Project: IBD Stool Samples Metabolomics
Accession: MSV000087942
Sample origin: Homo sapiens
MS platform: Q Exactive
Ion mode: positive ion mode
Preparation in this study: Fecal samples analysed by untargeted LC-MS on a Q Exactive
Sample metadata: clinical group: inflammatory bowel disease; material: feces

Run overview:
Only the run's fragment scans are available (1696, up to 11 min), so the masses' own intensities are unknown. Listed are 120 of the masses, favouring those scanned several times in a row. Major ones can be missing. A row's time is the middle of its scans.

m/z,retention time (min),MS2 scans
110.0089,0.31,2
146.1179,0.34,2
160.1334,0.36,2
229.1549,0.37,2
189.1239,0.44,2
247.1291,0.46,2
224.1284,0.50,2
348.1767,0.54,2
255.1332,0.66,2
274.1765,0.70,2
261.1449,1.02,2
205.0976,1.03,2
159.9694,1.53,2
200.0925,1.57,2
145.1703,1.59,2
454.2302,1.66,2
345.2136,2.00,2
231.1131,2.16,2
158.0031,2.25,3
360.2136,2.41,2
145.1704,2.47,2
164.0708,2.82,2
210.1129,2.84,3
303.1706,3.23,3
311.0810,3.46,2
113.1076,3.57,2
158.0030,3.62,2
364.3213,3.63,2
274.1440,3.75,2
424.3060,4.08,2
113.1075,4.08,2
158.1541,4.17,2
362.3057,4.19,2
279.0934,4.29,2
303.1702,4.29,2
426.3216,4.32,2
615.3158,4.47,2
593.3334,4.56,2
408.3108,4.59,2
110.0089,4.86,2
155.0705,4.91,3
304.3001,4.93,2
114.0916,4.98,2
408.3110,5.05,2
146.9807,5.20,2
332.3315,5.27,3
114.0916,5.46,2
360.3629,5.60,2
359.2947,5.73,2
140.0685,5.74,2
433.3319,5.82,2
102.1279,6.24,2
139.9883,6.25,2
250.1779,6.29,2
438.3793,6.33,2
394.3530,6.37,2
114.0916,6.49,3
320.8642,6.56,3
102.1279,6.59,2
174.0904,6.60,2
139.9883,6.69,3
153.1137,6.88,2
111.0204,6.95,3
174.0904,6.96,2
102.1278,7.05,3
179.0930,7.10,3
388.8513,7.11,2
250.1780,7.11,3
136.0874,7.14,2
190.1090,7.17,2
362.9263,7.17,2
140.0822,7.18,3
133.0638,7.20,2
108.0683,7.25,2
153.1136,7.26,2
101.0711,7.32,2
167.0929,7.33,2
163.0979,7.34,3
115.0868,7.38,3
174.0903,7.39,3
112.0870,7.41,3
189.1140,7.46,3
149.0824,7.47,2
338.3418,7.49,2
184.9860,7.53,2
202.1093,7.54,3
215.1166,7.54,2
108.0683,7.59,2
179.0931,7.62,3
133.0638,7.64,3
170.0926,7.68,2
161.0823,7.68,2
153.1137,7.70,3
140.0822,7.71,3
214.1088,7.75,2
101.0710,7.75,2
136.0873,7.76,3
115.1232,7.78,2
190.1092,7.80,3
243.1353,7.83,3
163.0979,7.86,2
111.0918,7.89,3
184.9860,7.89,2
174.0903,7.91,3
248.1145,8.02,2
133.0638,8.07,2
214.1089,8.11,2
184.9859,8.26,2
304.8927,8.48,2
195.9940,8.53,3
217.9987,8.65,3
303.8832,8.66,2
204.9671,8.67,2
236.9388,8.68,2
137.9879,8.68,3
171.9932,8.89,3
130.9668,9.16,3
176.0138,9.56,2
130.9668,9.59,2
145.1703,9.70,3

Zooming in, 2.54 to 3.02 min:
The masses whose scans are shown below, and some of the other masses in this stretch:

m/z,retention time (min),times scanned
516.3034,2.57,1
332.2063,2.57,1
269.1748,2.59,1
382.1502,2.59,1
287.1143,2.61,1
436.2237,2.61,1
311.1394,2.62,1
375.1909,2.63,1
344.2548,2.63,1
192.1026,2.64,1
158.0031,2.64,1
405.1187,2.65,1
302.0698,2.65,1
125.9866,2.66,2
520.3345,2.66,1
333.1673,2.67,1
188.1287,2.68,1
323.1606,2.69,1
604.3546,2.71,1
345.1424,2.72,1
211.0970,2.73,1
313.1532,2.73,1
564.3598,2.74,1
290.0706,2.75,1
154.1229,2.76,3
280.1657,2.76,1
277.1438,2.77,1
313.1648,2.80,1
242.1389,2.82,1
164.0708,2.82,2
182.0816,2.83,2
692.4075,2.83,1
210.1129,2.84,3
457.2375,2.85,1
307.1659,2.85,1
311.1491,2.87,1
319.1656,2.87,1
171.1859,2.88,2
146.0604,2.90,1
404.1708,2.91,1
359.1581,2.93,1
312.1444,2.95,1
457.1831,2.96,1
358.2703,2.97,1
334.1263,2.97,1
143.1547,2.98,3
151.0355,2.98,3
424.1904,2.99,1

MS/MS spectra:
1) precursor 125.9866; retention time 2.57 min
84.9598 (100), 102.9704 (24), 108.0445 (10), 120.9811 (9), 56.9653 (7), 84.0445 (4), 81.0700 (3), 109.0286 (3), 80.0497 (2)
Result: Reads as calcium adduct ion (CaC3H4NO2+). (p = 0.65)

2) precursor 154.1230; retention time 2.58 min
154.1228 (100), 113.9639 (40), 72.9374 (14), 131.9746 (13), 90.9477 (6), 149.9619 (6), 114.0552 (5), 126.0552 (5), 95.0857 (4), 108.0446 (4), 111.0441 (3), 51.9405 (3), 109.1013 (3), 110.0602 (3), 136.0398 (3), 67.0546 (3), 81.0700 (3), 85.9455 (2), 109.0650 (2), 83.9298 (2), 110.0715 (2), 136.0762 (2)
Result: Best ion formula, uncertain: C9H16NO+. A better scan would help confirm this.

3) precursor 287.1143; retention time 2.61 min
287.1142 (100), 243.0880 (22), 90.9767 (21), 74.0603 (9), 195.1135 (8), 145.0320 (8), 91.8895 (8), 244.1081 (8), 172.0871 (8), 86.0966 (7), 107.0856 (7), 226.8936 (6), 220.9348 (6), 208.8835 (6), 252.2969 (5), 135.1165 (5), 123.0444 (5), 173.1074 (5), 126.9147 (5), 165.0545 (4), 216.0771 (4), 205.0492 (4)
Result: [M+H]+ of C14H14N4O3, probably 10-(2-hydroxyethyl)-7,8-dimethylbenzo[g]pteridine-2,4-dione, Cc1cc2nc3c(=O)[nH]c(=O)nc-3n(CCO)c2cc1C.

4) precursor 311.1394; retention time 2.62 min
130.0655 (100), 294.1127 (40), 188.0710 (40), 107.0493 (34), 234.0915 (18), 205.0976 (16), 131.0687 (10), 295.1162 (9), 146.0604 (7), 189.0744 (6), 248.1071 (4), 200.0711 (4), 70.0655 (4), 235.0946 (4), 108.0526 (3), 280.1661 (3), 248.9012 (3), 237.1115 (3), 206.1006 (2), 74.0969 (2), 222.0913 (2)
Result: Tentatively O=C(O)C(Cc1c[nH]c2ccccc12)NCc1ccc(O)cc1 or a related isomer (C18H18N2O3, [M+H]+). (p = 0.52).
Peaks: 294.1127 C18H16NO3+ (loss of NH3); 248.1071 C17H14NO+ (loss of CH5NO2); 234.0915 C16H12NO+ (loss of C2H7NO2); 205.0976 C11H13N2O2+; 200.0711 C12H10NO2+; 188.0710 C11H10NO2+; 146.0604 C9H8NO+; 130.0655 C9H8N+; 107.0493 C7H7O+
Possible structures for C18H18N2O3 [M+H]+ (probability): O=C(O)C(Cc1c[nH]c2ccccc12)NCc1ccc(O)cc1 0.31; none of these 0.69

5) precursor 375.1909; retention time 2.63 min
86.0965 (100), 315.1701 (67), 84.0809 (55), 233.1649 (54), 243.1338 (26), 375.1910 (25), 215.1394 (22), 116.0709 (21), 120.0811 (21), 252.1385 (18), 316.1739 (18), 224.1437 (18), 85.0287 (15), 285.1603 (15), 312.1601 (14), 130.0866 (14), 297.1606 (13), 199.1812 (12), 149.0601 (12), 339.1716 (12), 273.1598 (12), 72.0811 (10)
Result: Ion C20H27N2O5+, likely [M+H]+ of C20H26N2O5; structure open. A better scan would help confirm this. (p = 0.82).
Peaks: 375.1910 precursor; 339.1716 C20H23N2O3+ (loss of 2 H2O); 315.1701 C18H23N2O3+ (loss of C2H4O2); 312.1601 C19H22NO3+ (loss of CH5NO2); 297.1606 C18H21N2O2+ (loss of C2H6O3); 285.1603 C17H21N2O2+ (loss of C3H6O3); 273.1598 C16H21N2O2+; 252.1385 C17H18NO+; 243.1338 C11H19N2O4+; 233.1649 C14H21N2O+; 224.1437 C16H18N+; 215.1394 C10H19N2O3+; 149.0601 C9H9O2+; 130.0866 C6H12NO2+; 120.0811 C8H10N+; 116.0709 C5H10NO2+; 86.0965 C5H12N+; 85.0287 C4H5O2+; 84.0809 C5H10N+; 72.0811 C4H10N+

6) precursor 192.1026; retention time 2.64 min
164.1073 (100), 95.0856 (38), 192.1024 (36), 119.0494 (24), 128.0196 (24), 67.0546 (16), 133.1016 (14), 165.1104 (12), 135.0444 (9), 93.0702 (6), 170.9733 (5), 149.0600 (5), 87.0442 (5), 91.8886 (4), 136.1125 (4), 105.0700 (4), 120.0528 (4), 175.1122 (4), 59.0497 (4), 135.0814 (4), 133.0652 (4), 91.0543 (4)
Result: Best ion formula, uncertain: C11H14NO2+. This ion alone may not settle the call. (p = 0.60).
Peaks: 192.1024 precursor; 164.1073 C10H14NO+ (loss of CO); 149.0600 C9H9O2+ (loss of C2H5N); 136.1125 C9H14N+ (loss of C2O2); 135.0444 C8H7O2+ (loss of C3H7N); 133.1016 C10H13+ (loss of CHNO2); 119.0494 C8H7O+ (loss of C3H7NO); 105.0700 C8H9+ (loss of C3H5NO2); 95.0856 C7H11+ (loss of C4H3NO2); 93.0702 C7H9+ (loss of C4H5NO2); 87.0442 C4H7O2+; 67.0546 C5H7+

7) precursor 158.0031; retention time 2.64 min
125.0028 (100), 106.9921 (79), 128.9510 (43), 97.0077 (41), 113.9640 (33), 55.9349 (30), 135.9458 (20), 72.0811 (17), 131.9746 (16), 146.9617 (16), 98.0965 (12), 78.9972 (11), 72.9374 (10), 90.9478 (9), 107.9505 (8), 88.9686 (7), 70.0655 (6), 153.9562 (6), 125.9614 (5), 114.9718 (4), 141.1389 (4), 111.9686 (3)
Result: No annotation.

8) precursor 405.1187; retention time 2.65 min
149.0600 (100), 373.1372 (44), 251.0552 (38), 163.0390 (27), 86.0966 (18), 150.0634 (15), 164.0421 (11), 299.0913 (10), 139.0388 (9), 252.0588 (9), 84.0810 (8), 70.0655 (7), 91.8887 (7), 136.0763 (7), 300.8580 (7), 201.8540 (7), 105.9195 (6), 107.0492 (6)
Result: Small ions: 139.0388 C7H7O3+, 136.0763 C8H10NO+, 107.0492 C7H7O+, 86.0966 C5H12N+, 84.0810 C5H10N+, 70.0655 C4H8N+. Often a marker: 86.0966 (leucine or isoleucine immonium); isomers are possible.

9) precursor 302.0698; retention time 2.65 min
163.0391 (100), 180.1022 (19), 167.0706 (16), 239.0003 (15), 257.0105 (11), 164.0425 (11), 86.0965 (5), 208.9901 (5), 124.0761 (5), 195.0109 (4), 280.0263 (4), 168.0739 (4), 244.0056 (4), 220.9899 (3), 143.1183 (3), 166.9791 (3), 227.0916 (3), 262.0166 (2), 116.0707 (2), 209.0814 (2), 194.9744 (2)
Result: Best ion formula, uncertain: C12H16NO6S+. This ion alone may not settle the call. (p = 0.60).
Peaks: 208.9901 C9H5O4S+; 195.0109 C9H7O3S+; 180.1022 C10H14NO2+; 167.0706 C9H11O3+; 163.0391 C9H7O3+; 124.0761 C7H10NO+; 86.0965 C5H12N+

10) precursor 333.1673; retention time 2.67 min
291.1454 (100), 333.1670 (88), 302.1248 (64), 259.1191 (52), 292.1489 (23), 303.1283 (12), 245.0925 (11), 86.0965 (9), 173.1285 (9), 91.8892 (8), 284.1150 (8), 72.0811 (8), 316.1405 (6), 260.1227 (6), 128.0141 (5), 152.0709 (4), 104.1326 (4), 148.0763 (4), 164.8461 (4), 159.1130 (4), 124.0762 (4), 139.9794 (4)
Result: Best ion formula, uncertain: C15H21N6O3+. A better scan would help confirm this. (p = 0.69).
Peaks: 333.1670 precursor; 316.1405 C15H18N5O3+ (loss of NH3); 302.1248 C14H16N5O3+ (loss of CH5N); 291.1454 C14H19N4O3+ (loss of CH2N2); 284.1150 C14H14N5O2+; 259.1191 C13H15N4O2+ (loss of C2H6N2O); 245.0925 C13H13N2O3+ (loss of C2H8N4); 173.1285 C8H17N2O2+; 152.0709 C8H10NO2+; 148.0763 C9H10NO+; 86.0965 C5H12N+; 72.0811 C4H10N+

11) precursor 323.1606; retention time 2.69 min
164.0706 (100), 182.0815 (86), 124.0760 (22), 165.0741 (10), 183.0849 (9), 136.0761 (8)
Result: Best ion formula, uncertain: C16H23N2O5+. (p = 0.51).
Peaks: 182.0815 C9H12NO3+; 164.0706 C9H10NO2+; 136.0761 C8H10NO+; 124.0760 C7H10NO+

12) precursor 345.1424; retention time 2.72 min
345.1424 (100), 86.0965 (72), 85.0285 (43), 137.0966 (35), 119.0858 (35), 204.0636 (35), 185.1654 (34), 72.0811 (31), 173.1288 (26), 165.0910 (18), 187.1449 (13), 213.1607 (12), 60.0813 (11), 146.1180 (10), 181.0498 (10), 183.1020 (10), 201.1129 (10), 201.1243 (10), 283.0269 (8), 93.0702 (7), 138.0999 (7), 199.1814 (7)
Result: Small ions: 173.1288 C8H17N2O2+, 146.1180 C7H16NO2+, 137.0966 C9H13O+, 119.0858 C9H11+, 93.0702 C7H9+, 86.0965 C5H12N+, 85.0285 C4H5O2+, 72.0811 C4H10N+, 60.0813 C3H10N+. Often a marker: 86.0965 (leucine or isoleucine immonium), 85.0285 (the acylcarnitine marker); isomers are possible.

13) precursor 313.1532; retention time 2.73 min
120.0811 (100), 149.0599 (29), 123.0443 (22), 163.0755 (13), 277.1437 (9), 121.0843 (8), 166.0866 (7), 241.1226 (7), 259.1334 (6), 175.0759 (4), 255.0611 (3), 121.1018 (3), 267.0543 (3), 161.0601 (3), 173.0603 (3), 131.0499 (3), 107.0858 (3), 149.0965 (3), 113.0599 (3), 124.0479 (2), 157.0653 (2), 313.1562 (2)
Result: Ion C18H21N2O3+, likely [M+H]+ of C18H20N2O3; structure open. (p = 0.76).
Peaks: 313.1562 precursor; 259.1334 C16H19O3+ (loss of C2H2N2); 241.1226 C16H17O2+ (loss of C2H4N2O); 166.0866 C9H12NO2+; 163.0755 C10H11O2+; 149.0599 C9H9O2+; 123.0443 C7H7O2+; 120.0811 C8H10N+

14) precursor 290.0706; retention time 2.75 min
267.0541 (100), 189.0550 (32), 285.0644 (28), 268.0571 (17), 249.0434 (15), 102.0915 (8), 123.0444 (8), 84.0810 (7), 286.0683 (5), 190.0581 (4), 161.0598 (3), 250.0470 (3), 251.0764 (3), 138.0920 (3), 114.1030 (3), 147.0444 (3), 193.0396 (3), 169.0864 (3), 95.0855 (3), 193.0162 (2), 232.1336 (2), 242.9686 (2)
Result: Small ions: 123.0444 C7H7O2+, 102.0915 C5H12NO+, 84.0810 C5H10N+.

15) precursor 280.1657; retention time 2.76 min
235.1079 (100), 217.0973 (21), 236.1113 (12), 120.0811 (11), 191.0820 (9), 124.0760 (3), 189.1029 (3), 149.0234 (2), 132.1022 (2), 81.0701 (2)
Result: Best ion formula, uncertain: C14H22N3O3+. (p = 0.86).
Peaks: 235.1079 C12H15N2O3+ (loss of C2H7N); 217.0973 C12H13N2O2+; 191.0820 C10H11N2O2+ (loss of C4H11NO); 120.0811 C8H10N+

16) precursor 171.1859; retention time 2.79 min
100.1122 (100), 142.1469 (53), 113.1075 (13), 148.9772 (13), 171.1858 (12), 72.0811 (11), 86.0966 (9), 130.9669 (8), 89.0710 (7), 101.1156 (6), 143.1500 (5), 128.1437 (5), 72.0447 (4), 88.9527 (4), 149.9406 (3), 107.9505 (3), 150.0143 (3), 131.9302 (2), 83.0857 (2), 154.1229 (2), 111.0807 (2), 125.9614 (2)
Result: Ion C10H23N2+, likely [M+H]+ of C10H22N2; structure open. (p = 0.89).
Peaks: 171.1858 precursor; 128.1437 C8H18N+ (loss of C2H5N); 113.1075 C6H13N2+ (loss of C4H10); 100.1122 C6H14N+ (loss of C4H9N); 86.0966 C5H12N+ (loss of C5H11N); 72.0811 C4H10N+ (loss of C6H13N)
Possible structures for C10H22N2 [M+H]+ (probability): N,N,N',N'-tetraethylethene-1,2-diamine, CCN(C=CN(CC)CC)CC 0.17; none of these 0.83

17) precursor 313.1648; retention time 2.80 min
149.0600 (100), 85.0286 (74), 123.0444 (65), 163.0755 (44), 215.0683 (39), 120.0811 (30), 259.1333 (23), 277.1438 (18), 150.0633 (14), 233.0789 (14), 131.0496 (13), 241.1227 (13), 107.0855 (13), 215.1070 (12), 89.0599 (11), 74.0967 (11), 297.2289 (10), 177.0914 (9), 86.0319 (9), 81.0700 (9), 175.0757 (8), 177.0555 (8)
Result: Mass differences fit 2 H2O to 277.1438, 3 H2O to 259.1333. Small ions: 123.0444 C7H7O2+, 120.0811 C8H10N+, 107.0855 C8H11+, 89.0599 C4H9O2+, 85.0286 C4H5O2+, 81.0700 C6H9+, 74.0967 C4H12N+. Often a marker: 120.0811 (phenylalanine immonium); isomers are possible.

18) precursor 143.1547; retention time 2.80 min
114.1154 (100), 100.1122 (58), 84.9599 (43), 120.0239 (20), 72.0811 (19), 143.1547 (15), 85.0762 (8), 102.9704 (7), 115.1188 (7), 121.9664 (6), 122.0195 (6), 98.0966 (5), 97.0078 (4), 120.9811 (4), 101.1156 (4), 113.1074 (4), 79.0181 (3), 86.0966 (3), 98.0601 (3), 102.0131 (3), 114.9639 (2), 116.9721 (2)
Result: Ion C8H19N2+, likely [M+H]+ of C8H18N2; structure open. (p = 0.74).
Peaks: 143.1547 precursor; 100.1122 C6H14N+ (loss of C2H5N); 98.0966 C6H12N+ (loss of C2H7N); 85.0762 C4H9N2+ (loss of C4H10); 72.0811 C4H10N+ (loss of C4H9N)

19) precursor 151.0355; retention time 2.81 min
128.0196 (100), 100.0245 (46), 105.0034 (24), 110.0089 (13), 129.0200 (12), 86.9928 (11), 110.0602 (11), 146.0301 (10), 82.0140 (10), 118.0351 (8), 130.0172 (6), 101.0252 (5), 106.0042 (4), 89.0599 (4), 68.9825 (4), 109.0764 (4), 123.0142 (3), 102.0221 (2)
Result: Reads as magnesium adduct ion (MgC5H7N2O2+). (p = 0.79)

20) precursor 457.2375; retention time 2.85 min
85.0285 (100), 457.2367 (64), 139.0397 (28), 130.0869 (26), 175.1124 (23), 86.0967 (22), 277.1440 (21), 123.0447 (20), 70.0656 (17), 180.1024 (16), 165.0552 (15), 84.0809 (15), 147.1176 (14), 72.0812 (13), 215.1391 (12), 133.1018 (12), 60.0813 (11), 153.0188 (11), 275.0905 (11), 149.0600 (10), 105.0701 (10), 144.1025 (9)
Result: Formula candidates: C22H37N2O6S+, score 0.15. Small ions: 144.1025 C7H14NO2+, 139.0397 C7H7O3+, 133.1018 C10H13+, 130.0869 C6H12NO2+, 123.0447 C7H7O2+, 105.0701 C8H9+, 86.0967 C5H12N+, 85.0285 C4H5O2+, 84.0809 C5H10N+, 72.0812 C4H10N+, 70.0656 C4H8N+, 60.0813 C3H10N+. Often a marker: 86.0967 (leucine or isoleucine immonium), 85.0285 (the acylcarnitine marker), 70.0656 (proline immonium); isomers are possible.

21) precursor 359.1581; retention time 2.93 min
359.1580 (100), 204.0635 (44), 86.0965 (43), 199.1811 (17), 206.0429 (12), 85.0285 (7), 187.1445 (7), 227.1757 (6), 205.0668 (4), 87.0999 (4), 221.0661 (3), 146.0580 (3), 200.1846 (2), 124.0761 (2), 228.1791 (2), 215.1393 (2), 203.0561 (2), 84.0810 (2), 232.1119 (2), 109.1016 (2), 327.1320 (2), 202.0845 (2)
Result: Ion C17H24N2NaO5+, likely [M+Na]+ of C17H24N2O5; structure open. (p = 0.76).
Peaks: 359.1580 precursor; 327.1320 C16H20N2NaO4+ (loss of CH4O); 215.1393 C10H19N2O3+; 206.0429 C8H9NNaO4+; 204.0635 C9H11NNaO3+; 187.1445 C9H19N2O2+; 146.0580 C7H9NNaO+; 124.0761 C7H10NO+; 109.1016 C8H13+; 86.0965 C5H12N+; 85.0285 C4H5O2+; 84.0810 C5H10N+

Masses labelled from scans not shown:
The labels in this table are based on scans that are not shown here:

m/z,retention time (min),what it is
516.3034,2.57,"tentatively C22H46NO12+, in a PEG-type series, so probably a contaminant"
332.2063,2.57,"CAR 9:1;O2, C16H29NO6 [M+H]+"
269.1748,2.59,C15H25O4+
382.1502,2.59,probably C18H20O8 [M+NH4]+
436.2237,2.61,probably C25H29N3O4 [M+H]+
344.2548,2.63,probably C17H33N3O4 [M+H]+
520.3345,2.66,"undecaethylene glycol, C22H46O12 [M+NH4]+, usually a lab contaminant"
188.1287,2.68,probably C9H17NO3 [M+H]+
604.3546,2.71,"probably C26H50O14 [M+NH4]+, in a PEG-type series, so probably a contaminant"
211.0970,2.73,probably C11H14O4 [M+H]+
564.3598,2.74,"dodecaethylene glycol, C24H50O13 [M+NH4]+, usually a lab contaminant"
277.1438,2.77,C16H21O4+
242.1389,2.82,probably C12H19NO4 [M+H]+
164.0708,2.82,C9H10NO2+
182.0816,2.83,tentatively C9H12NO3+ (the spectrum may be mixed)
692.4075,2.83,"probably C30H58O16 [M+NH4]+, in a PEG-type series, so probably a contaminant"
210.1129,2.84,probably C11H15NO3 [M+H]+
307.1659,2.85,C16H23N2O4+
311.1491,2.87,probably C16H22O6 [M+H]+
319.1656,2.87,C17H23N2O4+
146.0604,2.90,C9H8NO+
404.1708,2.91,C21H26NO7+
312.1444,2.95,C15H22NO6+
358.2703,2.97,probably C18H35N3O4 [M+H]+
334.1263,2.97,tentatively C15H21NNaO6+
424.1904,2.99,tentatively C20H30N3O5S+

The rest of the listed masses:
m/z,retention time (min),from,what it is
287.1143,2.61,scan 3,"likely 10-(2-hydroxyethyl)-7,8-dimethylbenzo[g]pteridine-2,4-dione, C14H14N4O3 [M+H]+"
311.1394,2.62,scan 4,"tentatively O=C(O)C(Cc1c[nH]c2ccccc12)NCc1ccc(O)cc1 or an isomer, C18H18N2O3 [M+H]+"
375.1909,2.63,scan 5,probably C20H26N2O5 [M+H]+
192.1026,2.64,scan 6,tentatively C11H14NO2+
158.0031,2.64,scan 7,unknown
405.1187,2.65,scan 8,unknown
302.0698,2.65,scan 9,tentatively C12H16NO6S+
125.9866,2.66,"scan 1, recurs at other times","probably a calcium adduct ion (perhaps background, or a peak's tail)"
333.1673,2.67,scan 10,tentatively C15H21N6O3+
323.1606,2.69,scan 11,tentatively C16H23N2O5+
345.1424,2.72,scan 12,unknown
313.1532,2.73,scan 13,probably C18H20N2O3 [M+H]+
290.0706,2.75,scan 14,unknown
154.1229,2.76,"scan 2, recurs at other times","tentatively C9H16NO+ (perhaps background, or a peak's tail)"
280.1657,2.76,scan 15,tentatively C14H22N3O3+
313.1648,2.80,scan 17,unknown
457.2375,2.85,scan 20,unknown
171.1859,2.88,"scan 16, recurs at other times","probably C10H22N2 [M+H]+ (perhaps background, or a peak's tail)"
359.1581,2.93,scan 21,probably C17H24N2O5 [M+Na]+
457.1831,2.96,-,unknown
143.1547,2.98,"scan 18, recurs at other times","probably C8H18N2 [M+H]+ (perhaps background, or a peak's tail)"
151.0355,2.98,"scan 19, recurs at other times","probably a magnesium adduct ion (perhaps background, or a peak's tail)"